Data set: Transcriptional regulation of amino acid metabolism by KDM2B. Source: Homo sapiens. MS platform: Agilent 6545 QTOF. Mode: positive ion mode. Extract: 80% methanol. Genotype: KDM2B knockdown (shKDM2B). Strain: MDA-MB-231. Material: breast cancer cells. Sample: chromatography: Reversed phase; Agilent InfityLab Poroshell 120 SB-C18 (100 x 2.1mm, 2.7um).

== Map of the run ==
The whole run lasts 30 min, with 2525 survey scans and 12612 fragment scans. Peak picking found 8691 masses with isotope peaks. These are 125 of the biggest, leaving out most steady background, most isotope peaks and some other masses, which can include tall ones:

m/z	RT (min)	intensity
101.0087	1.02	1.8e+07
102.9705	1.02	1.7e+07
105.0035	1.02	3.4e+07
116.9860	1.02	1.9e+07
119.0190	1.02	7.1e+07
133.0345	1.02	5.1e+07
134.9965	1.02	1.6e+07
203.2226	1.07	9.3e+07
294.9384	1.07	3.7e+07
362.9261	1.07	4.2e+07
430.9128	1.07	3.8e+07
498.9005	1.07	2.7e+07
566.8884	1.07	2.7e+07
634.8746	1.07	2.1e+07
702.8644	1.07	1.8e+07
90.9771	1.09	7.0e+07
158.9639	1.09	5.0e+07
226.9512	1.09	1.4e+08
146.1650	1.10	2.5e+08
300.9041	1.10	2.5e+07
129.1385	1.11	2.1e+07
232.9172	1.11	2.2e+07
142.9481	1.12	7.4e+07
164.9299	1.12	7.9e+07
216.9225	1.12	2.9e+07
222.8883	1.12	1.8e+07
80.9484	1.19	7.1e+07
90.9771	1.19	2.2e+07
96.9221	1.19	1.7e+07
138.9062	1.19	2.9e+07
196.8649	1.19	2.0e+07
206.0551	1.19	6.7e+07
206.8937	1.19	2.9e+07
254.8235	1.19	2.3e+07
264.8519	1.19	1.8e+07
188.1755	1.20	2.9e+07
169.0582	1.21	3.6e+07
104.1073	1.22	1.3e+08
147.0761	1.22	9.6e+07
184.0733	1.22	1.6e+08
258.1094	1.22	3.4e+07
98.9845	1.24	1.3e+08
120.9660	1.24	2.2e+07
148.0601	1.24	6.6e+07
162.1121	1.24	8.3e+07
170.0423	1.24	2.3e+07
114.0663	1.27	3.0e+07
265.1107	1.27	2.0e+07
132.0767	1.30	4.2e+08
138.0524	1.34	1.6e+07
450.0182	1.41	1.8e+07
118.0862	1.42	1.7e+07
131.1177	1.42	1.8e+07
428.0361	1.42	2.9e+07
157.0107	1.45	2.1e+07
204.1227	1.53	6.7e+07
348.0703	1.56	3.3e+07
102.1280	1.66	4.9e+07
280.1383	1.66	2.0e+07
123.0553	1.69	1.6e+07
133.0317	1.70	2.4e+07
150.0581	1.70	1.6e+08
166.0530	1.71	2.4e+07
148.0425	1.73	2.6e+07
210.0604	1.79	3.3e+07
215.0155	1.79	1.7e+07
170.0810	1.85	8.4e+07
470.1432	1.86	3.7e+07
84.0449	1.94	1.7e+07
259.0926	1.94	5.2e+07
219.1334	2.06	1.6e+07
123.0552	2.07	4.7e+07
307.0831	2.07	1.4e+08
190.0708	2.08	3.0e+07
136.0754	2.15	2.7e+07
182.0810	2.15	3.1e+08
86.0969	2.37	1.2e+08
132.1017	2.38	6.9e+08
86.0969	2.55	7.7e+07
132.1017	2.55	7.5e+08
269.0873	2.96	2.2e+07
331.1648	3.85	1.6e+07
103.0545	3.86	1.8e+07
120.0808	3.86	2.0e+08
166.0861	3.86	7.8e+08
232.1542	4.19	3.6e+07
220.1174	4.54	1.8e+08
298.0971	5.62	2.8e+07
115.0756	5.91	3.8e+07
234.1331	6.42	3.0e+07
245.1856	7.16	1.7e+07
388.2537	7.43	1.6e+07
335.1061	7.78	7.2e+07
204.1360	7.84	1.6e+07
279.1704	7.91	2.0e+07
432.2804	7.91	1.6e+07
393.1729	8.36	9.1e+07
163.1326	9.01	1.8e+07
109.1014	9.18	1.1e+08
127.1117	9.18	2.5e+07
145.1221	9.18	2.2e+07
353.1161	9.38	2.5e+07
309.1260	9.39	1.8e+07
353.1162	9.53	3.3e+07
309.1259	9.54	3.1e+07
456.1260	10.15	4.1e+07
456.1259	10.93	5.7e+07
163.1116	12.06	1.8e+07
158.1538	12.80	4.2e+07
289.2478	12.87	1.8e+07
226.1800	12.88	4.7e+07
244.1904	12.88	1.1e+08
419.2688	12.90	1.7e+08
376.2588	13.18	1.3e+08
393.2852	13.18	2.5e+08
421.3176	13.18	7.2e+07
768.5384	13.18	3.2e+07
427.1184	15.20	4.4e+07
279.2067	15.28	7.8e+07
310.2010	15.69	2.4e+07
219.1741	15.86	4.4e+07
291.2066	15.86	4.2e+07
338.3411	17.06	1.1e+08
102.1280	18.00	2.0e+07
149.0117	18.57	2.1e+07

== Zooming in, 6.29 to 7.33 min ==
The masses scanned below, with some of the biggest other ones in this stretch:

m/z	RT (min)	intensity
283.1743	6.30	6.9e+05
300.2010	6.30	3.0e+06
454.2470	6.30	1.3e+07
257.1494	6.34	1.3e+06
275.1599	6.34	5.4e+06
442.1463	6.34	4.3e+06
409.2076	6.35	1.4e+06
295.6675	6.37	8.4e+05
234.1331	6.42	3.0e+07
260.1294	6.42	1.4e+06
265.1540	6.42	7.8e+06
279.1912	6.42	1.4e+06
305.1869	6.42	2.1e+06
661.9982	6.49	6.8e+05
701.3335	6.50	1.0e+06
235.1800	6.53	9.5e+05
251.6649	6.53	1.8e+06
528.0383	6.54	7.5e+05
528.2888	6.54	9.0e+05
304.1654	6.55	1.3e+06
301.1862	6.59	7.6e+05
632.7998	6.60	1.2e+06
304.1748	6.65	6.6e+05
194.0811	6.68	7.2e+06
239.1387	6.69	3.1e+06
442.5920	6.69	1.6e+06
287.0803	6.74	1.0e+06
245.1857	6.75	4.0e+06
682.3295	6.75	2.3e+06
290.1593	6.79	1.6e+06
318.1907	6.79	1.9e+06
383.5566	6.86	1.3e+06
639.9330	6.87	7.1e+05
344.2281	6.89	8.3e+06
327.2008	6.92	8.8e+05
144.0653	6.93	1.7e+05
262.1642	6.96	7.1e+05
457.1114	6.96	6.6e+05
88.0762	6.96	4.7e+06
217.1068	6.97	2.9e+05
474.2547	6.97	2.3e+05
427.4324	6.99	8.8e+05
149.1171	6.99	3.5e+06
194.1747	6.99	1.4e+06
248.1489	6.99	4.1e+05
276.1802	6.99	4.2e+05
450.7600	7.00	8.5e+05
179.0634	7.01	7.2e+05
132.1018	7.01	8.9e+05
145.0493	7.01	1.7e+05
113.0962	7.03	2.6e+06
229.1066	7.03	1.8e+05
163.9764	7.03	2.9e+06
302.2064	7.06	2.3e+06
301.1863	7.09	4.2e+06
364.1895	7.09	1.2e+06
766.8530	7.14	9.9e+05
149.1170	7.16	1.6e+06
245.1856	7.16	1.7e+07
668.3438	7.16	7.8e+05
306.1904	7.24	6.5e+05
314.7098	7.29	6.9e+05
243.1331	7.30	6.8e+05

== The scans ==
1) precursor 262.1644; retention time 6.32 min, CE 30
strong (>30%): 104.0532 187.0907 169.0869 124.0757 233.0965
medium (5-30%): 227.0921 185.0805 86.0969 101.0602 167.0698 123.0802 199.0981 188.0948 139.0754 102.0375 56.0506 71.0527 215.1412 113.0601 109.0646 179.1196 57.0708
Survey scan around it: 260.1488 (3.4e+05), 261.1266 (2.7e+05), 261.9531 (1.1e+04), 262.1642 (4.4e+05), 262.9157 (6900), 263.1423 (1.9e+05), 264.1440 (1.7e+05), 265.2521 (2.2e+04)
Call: Ion formula probably C12H24NO5+. This scan alone may not settle the call.

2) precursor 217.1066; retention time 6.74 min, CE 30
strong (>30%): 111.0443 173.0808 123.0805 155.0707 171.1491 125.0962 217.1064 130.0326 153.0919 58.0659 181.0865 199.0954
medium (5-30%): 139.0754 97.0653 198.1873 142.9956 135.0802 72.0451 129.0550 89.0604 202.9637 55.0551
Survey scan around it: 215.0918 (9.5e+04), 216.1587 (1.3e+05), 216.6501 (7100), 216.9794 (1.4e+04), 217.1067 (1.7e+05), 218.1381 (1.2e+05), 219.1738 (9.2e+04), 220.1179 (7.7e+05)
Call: Ion formula probably C10H17O5+. Confidence 0.83.
Peak formulas, by exact mass:
  55.0551 C4H7+
  89.0604 C4H9O2+
  97.0653 C6H9O+
  111.0443 C6H7O2+
  123.0805 C8H11O+ (loss of C2H6O4)
  125.0962 C8H13O+ (loss of C2H4O4)
  129.0550 C6H9O3+ (loss of C4H8O2)
  135.0802 C9H11O+
  139.0754 C8H11O2+ (loss of C2H6O3)
  153.0919 C9H13O2+ (loss of CH2O2 + H2O)
  155.0707 C8H11O3+ (loss of C2H6O2)
  173.0808 C8H13O4+ (loss of C2H4O)
  181.0865 C10H13O3+ (loss of 2 H2O)
  217.1064 C10H17O5+ (precursor)

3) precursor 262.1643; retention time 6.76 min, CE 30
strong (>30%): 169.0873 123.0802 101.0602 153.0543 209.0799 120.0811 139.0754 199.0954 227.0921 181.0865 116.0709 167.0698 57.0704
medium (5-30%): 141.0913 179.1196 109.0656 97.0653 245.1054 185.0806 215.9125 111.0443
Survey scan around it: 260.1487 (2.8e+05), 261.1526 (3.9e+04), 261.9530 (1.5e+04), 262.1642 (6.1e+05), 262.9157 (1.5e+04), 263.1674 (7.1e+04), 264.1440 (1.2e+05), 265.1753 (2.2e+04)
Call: Ion formula probably C12H24NO5+. Confidence 0.84.
Peak formulas, by exact mass:
  57.0704 C4H9+
  97.0653 C6H9O+
  101.0602 C5H9O2+
  109.0656 C7H9O+
  111.0443 C6H7O2+
  116.0709 C5H10NO2+
  120.0811 C8H10N+
  123.0802 C8H11O+
  139.0754 C8H11O2+
  141.0913 C8H13O2+
  169.0873 C9H13O3+
  181.0865 C10H13O3+
  185.0806 C9H13O4+

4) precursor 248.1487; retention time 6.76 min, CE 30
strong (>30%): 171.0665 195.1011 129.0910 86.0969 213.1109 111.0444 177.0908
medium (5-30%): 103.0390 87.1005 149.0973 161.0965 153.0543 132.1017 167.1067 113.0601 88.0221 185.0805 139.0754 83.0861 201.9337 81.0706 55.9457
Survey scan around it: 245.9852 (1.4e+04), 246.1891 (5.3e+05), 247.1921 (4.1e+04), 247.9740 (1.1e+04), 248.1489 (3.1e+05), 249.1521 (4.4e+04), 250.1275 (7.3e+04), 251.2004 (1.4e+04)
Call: Composition C11H22NO5+; not identified further. Confidence 0.95.
Peak formulas, by exact mass:
  81.0706 C6H9+
  83.0861 C6H11+
  103.0390 C4H7O3+
  111.0444 C6H7O2+
  113.0601 C6H9O2+
  129.0910 C7H13O2+
  139.0754 C8H11O2+
  149.0973 C10H13O+
  153.0543 C8H9O3+
  167.1067 C10H15O2+
  171.0665 C8H11O4+
  177.0908 C11H13O2+
  185.0805 C9H13O4+

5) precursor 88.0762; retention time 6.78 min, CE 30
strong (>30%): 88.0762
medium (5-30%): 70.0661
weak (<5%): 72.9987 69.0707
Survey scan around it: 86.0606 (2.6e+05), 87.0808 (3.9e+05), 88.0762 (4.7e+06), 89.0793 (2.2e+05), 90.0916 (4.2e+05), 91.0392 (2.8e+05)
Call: Composition C4H10NO+; not identified further. Confidence 0.92.
Peak formulas, by exact mass:
  70.0661 C4H8N+ (loss of H2O)
  88.0762 C4H10NO+ (precursor)
Chance of each structure:
  0.28 Diethanolamine, OCCNCCO as [M+H-H2O]+
  0.05 1,2-dimethylaziridin-2-ol, CN1CC1(C)O as [M+H]+
  0.04 2-(1-Aziridinyl)ethanol, OCCN1CC1 as [M+H]+
  0.63 something else

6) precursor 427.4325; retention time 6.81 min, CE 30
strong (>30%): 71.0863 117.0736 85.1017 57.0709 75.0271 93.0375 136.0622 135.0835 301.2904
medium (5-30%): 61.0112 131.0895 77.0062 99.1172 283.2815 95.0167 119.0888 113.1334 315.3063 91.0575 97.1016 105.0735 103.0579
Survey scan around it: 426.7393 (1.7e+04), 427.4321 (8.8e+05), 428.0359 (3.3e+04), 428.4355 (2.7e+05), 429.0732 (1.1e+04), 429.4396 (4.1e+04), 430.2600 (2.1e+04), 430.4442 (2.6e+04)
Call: Fragments with one fitting formula: 136.0622 C5H6N5+, 99.1172 C7H15+, 97.1016 C7H13+, 85.1017 C6H13+, 71.0863 C5H11+. No confident formula. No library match.

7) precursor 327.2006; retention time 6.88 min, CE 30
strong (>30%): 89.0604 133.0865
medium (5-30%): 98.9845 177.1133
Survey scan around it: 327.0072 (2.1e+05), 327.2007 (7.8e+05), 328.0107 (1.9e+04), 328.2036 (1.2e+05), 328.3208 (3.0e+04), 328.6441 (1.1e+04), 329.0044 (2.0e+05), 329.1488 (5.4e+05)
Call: [M+H]+ of C14H30O8: heptaethylene glycol, OCCOCCOCCOCCOCCOCCOCCO. Confidence 0.97.
Peak formulas, by exact mass:
  89.0604 C4H9O2+ from *CCOCCO
  133.0865 C6H13O3+ from *CCOCCOCCO
  177.1133 C8H17O4+ from *CCOCCOCCOCCO
Chance of each structure for C14H30O8 [M+H]+:
  0.97 heptaethylene glycol, OCCOCCOCCOCCOCCOCCOCCO
  0.03 something else

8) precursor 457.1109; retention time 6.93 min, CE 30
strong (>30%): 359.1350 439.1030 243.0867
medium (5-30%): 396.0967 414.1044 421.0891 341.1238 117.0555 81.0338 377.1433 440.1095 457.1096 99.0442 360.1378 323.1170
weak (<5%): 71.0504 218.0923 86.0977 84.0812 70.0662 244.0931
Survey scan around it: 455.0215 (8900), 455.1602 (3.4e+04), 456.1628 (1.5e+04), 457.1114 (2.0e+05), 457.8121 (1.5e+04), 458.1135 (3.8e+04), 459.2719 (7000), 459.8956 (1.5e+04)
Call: [M+H]+, C17H21N4O9P, Cc1cc2nc3c(=O)[nH]c(=O)nc-3n(CC(O)C(O)C(O)COP(=O)(O)O)c2cc1C, flavin mononucleotide [level 2].
Peak formulas, by exact mass:
  70.0662 C4H8N+
  81.0338 C5H5O+
  84.0812 C5H10N+
  99.0442 C5H7O2+
  117.0555 C5H9O3+
  396.0967 C16H19N3O7P+ (loss of CH3NO2)
  439.1030 C17H20N4O8P+ (loss of H2O)
  440.1095 C17H21N4O8P+•
  457.1096 C17H22N4O9P+ (precursor)

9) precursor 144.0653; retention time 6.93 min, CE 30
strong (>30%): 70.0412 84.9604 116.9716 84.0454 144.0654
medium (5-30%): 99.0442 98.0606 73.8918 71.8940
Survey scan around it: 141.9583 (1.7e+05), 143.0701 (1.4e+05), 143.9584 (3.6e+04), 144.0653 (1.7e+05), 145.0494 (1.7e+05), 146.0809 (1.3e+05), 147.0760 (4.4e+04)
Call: Composition C6H10NO3+; not identified further. Confidence 0.93.
Peak formulas, by exact mass:
  84.0454 C4H6NO+ (loss of C2H4O2)
  98.0606 C5H8NO+ (loss of CH2O2)
  99.0442 C5H7O2+ (loss of CH3NO)
  144.0654 C6H10NO3+ (precursor)
Chance of each structure:
  0.14 Methyl L-pyroglutamate, COC(=O)C1CCC(O)=N1 as [M+H]+
  0.08 Glutamic acid gamma methyl ester, COC(=O)CCC(N)C(=O)O as [M+H-H2O]+
  0.06 2-Amino-3-methylpentanedioic acid, CC(CC(=O)O)C(N)C(=O)O as [M+H-H2O]+
  0.72 something else

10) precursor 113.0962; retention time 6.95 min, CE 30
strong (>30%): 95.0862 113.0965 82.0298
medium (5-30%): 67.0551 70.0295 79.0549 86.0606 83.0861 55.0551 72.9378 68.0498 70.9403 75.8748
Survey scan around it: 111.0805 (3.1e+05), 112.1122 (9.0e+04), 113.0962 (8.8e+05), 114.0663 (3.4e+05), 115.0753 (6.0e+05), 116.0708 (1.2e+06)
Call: C7H13O+; most likely C7H12O as [M+H]+. No structure assigned. Confidence 0.99.
Peak formulas, by exact mass:
  55.0551 C4H7+ (loss of C3H6O)
  67.0551 C5H7+ (loss of C2H6O)
  79.0549 C6H7+
  83.0861 C6H11+ (loss of CH2O)
  95.0862 C7H11+ (loss of H2O)
  113.0965 C7H13O+ (precursor)
Chance of each structure for C7H12O [M+H]+:
  0.32 2-methylcyclohexanone, CC1CCCCC1=O
  0.09 Cyclohexanecarboxaldehyde, O=CC1CCCCC1
  0.59 something else

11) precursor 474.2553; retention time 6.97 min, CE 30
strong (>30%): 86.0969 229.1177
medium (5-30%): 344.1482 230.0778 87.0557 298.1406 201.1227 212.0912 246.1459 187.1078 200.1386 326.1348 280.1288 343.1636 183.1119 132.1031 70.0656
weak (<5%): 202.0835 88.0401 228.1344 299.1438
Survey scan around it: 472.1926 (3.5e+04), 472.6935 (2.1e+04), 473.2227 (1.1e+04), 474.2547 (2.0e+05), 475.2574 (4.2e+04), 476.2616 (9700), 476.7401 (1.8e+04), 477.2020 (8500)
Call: Composition C20H36N5O8+; not identified further. Confidence 0.96.
Peak formulas, by exact mass:
  70.0656 C4H8N+
  86.0969 C5H12N+
  87.0557 C3H7N2O+
  88.0401 C3H6NO2+
  132.1031 C6H14NO2+
  187.1078 C8H15N2O3+
  202.0835 C7H12N3O4+
  212.0912 C8H12N4O3+•
  228.1344 C10H18N3O3+
  229.1177 C8H15N5O3+•
  230.0778 C8H12N3O5+
  246.1459 C10H20N3O4+
  298.1406 C13H20N3O5+

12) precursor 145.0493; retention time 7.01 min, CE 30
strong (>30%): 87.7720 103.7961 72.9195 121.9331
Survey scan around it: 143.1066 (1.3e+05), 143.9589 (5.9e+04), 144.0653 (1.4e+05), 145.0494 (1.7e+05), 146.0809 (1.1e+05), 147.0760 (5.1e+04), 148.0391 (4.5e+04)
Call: Ion formula probably C6H9O4+. This scan alone may not settle the call. Some main peaks are unassigned, so the spectrum may be mixed.

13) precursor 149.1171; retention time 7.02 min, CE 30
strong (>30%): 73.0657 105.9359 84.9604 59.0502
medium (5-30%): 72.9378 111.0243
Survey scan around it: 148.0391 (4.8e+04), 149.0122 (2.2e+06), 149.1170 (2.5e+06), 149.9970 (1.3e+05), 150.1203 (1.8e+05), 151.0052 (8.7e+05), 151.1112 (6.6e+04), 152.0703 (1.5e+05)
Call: C7H17O3+; most likely C7H16O3 as [M+H]+. No structure assigned.

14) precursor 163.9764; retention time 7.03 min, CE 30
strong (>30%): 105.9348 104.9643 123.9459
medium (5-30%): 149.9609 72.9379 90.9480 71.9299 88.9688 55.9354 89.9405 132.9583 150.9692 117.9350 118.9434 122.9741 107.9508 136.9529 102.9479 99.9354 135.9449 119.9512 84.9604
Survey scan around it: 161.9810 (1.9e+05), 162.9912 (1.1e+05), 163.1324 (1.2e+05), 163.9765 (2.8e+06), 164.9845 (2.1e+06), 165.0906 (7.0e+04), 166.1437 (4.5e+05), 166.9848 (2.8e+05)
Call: Reads as inorganic or metal-containing ion. Confidence 0.80.

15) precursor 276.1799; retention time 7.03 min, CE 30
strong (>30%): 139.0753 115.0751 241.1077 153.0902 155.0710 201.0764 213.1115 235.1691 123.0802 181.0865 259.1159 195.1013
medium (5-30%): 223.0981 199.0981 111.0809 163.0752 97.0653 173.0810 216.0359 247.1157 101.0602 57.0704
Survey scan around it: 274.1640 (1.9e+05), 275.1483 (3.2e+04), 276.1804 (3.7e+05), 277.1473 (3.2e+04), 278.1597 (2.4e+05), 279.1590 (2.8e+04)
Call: Ion formula probably C13H26NO5+.

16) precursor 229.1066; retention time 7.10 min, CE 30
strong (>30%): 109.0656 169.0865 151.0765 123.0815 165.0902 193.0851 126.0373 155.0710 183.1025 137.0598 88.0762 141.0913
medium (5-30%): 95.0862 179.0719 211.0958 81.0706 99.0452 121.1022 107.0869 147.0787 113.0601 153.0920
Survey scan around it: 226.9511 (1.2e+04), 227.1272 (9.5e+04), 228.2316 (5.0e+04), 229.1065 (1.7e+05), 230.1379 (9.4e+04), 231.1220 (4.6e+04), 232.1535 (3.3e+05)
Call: C11H17O5+; most likely C11H16O5 as [M+H]+. No structure assigned. Confidence 0.81.
Peak formulas, by exact mass:
  81.0706 C6H9+
  95.0862 C7H11+
  99.0452 C5H7O2+
  107.0869 C8H11+
  109.0656 C7H9O+
  113.0601 C6H9O2+
  121.1022 C9H13+
  123.0815 C8H11O+
  137.0598 C8H9O2+ (loss of C3H8O3)
  141.0913 C8H13O2+ (loss of C3H4O3)
  151.0765 C9H11O2+ (loss of C2H6O3)
  153.0920 C9H13O2+ (loss of C2H4O3)
  155.0710 C8H11O3+ (loss of C3H6O2)
  169.0865 C9H13O3+ (loss of C2H4O2)
  179.0719 C10H11O3+
  183.1025 C10H15O3+ (loss of CH2O2)

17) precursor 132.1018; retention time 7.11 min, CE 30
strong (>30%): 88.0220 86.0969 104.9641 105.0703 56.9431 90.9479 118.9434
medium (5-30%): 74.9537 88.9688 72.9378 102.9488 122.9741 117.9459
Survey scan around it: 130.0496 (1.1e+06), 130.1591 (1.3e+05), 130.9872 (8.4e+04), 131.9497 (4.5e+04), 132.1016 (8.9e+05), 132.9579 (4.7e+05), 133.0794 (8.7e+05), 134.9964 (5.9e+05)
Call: Composition C6H14NO2+; not identified further. Possibly formed in the source. Some main peaks are unassigned, so the spectrum may be mixed.

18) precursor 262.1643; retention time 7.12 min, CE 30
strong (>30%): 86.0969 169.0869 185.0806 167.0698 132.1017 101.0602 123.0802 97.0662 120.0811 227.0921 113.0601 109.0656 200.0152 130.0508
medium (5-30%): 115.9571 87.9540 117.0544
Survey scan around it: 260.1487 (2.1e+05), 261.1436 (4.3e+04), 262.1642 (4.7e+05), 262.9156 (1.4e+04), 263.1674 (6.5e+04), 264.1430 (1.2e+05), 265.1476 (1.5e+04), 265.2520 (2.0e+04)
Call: Ion formula probably C12H24NO5+. This scan alone may not settle the call. Confidence 0.78.
Peak formulas, by exact mass:
  86.0969 C5H12N+
  101.0602 C5H9O2+
  109.0656 C7H9O+
  113.0601 C6H9O2+
  117.0544 C5H9O3+
  120.0811 C8H10N+
  123.0802 C8H11O+
  130.0508 C5H8NO3+
  132.1017 C6H14NO2+
  169.0869 C9H13O3+
  185.0806 C9H13O4+

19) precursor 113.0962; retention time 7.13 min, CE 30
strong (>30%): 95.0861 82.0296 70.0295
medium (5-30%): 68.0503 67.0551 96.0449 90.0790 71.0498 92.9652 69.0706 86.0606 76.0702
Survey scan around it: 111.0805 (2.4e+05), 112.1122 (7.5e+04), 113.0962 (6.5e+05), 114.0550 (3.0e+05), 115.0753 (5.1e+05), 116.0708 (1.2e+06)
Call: C7H13O+; most likely C7H12O as [M+H]+. No structure assigned.

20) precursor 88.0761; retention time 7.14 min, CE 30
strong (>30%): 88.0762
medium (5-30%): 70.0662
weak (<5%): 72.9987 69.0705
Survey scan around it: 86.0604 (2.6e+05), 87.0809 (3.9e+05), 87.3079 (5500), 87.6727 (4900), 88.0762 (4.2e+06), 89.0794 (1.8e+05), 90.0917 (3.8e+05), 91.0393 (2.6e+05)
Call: Composition C4H10NO+; not identified further. Confidence 0.92.
Peak formulas, by exact mass:
  70.0662 C4H8N+ (loss of H2O)
  88.0762 C4H10NO+ (precursor)
Chance of each structure:
  0.28 Diethanolamine, OCCNCCO as [M+H-H2O]+
  0.05 1,2-dimethylaziridin-2-ol, CN1CC1(C)O as [M+H]+
  0.04 2-(1-Aziridinyl)ethanol, OCCN1CC1 as [M+H]+
  0.63 something else

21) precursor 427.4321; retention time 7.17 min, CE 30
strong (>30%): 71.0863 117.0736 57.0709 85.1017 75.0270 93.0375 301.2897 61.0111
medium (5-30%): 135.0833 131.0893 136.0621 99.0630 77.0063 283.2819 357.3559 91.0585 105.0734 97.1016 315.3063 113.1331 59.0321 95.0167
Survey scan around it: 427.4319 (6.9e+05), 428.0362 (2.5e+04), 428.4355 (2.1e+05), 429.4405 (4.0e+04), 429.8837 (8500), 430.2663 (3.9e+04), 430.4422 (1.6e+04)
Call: Fragments with one fitting formula: 136.0621 C5H6N5+, 113.1331 C8H17+, 97.1016 C7H13+, 85.1017 C6H13+, 71.0863 C5H11+. No confident formula. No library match.

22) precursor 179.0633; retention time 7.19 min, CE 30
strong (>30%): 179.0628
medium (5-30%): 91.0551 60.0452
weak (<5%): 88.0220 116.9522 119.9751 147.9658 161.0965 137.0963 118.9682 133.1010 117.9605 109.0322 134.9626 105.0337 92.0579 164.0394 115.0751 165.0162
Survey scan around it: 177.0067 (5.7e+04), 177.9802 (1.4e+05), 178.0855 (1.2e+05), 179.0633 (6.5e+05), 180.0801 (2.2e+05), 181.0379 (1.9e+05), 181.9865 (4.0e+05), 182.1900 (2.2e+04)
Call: Reads as inorganic or metal-containing ion. This scan alone may not settle the call. Confidence 0.78.

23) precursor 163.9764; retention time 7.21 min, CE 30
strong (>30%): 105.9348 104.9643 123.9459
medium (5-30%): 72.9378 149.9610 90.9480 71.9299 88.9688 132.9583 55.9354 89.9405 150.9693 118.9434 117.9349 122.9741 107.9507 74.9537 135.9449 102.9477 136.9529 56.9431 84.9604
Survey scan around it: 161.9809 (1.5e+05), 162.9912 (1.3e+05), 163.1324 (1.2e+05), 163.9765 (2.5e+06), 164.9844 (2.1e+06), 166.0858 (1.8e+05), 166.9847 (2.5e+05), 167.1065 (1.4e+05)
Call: Reads as inorganic or metal-containing ion. Confidence 0.80.

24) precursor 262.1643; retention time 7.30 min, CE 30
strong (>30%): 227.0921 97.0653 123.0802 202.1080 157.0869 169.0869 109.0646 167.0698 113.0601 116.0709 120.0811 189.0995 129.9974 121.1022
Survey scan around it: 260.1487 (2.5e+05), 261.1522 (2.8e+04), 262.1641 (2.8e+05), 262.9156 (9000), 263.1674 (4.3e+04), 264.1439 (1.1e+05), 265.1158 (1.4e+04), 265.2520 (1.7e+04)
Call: Ion formula probably C12H24NO5+. This scan alone may not settle the call. Confidence 0.77.
Peak formulas, by exact mass:
  97.0653 C6H9O+
  109.0646 C7H9O+
  113.0601 C6H9O2+
  116.0709 C5H10NO2+
  120.0811 C8H10N+
  121.1022 C9H13+
  123.0802 C8H11O+
  157.0869 C8H13O3+
  169.0869 C9H13O3+
  202.1080 C9H16NO4+ (loss of C3H8O)

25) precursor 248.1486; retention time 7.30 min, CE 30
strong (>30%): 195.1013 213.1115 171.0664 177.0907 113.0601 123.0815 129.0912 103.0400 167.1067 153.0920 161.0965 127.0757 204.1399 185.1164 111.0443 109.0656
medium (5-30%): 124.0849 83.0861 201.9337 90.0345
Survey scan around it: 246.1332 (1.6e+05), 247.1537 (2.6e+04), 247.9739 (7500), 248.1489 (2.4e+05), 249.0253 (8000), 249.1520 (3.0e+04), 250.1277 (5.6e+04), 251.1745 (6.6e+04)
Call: Composition C11H22NO5+; not identified further. Confidence 0.96.
Peak formulas, by exact mass:
  83.0861 C6H11+
  103.0400 C4H7O3+
  109.0656 C7H9O+
  111.0443 C6H7O2+
  113.0601 C6H9O2+
  123.0815 C8H11O+
  127.0757 C7H11O2+
  129.0912 C7H13O2+
  153.0920 C9H13O2+
  167.1067 C10H15O2+
  171.0664 C8H11O4+
  177.0907 C11H13O2+

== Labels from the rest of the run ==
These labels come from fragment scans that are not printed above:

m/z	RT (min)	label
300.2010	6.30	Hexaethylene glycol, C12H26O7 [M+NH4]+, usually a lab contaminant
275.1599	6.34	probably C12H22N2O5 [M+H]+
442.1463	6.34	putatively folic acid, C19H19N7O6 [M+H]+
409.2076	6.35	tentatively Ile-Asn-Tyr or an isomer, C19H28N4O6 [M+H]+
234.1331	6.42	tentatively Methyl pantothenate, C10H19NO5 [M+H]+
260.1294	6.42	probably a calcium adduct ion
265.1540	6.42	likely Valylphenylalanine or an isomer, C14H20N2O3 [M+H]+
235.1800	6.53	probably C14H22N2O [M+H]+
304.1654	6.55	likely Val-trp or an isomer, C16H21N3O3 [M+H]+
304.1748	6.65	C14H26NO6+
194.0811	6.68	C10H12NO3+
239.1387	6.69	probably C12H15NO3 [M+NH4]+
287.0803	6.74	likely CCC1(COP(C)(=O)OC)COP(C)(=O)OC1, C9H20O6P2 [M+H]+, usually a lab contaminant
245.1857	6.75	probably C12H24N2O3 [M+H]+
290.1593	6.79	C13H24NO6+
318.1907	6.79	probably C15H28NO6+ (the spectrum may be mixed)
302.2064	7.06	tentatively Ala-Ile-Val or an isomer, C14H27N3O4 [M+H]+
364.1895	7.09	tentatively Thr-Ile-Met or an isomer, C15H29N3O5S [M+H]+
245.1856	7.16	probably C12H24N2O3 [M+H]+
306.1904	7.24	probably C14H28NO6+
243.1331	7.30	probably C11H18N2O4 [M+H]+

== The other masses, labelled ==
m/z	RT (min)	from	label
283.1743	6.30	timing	probably [M+H]+ of the molecule that gives 300.2010 (Hexaethylene glycol), usually a lab contaminant
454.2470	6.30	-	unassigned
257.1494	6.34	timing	probably [M+H-H2O]+ of the molecule that gives 275.1599 (C12H22N2O5)
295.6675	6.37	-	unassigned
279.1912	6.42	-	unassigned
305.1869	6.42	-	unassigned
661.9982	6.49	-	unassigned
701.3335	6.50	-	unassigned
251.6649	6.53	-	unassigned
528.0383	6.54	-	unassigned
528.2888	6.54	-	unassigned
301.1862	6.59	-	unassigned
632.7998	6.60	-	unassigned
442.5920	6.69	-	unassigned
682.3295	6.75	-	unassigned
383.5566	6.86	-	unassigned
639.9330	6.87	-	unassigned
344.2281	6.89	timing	probably [M+NH4]+ of the molecule that gives 327.2008 (heptaethylene glycol), usually a lab contaminant
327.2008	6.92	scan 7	heptaethylene glycol, C14H30O8 [M+H]+, usually a lab contaminant
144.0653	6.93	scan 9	C6H10NO3+
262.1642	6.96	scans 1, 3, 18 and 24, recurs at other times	tentatively C12H24NO5+ (perhaps background, or a peak's tail)
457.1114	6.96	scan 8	putatively flavin mononucleotide, C17H21N4O9P [M+H]+
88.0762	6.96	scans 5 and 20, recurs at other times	C4H10NO+ (perhaps background, or a peak's tail)
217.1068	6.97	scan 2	tentatively C10H17O5+
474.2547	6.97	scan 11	C20H36N5O8+
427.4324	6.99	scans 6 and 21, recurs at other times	unassigned (perhaps background, or a peak's tail)
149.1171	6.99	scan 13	probably C7H16O3 [M+H]+
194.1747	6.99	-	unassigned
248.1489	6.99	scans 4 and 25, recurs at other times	C11H22NO5+ (perhaps background, or a peak's tail)
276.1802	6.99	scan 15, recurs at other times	tentatively C13H26NO5+ (perhaps background, or a peak's tail)
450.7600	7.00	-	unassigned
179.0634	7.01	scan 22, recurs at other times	probably an inorganic or metal-containing ion (perhaps background, or a peak's tail)
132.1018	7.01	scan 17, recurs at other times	probably C6H14NO2+ (the spectrum may be mixed) (perhaps background, or a peak's tail)
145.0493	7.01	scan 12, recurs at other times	tentatively C6H9O4+ (the spectrum may be mixed) (perhaps background, or a peak's tail)
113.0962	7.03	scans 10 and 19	probably C7H12O [M+H]+
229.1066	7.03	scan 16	probably C11H16O5 [M+H]+
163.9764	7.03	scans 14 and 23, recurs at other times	probably an inorganic or metal-containing ion (perhaps background, or a peak's tail)
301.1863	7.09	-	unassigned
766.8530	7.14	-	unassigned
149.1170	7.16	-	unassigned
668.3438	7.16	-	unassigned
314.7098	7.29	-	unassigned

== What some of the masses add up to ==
- At 6.30 min, 2 masses probably come from one molecule, Hexaethylene glycol (C12H26O7), usually a lab contaminant: 300.2010 [M+NH4]+ and 283.1743 [M+H]+.
- At 6.34 min, 2 masses probably come from one molecule, C12H22N2O5: 275.1599 [M+H]+ and 257.1494 [M+H-H2O]+.
- At 6.92 min, 2 masses probably come from one molecule, heptaethylene glycol (C14H30O8), usually a lab contaminant: 327.2008 [M+H]+ and 344.2281 [M+NH4]+.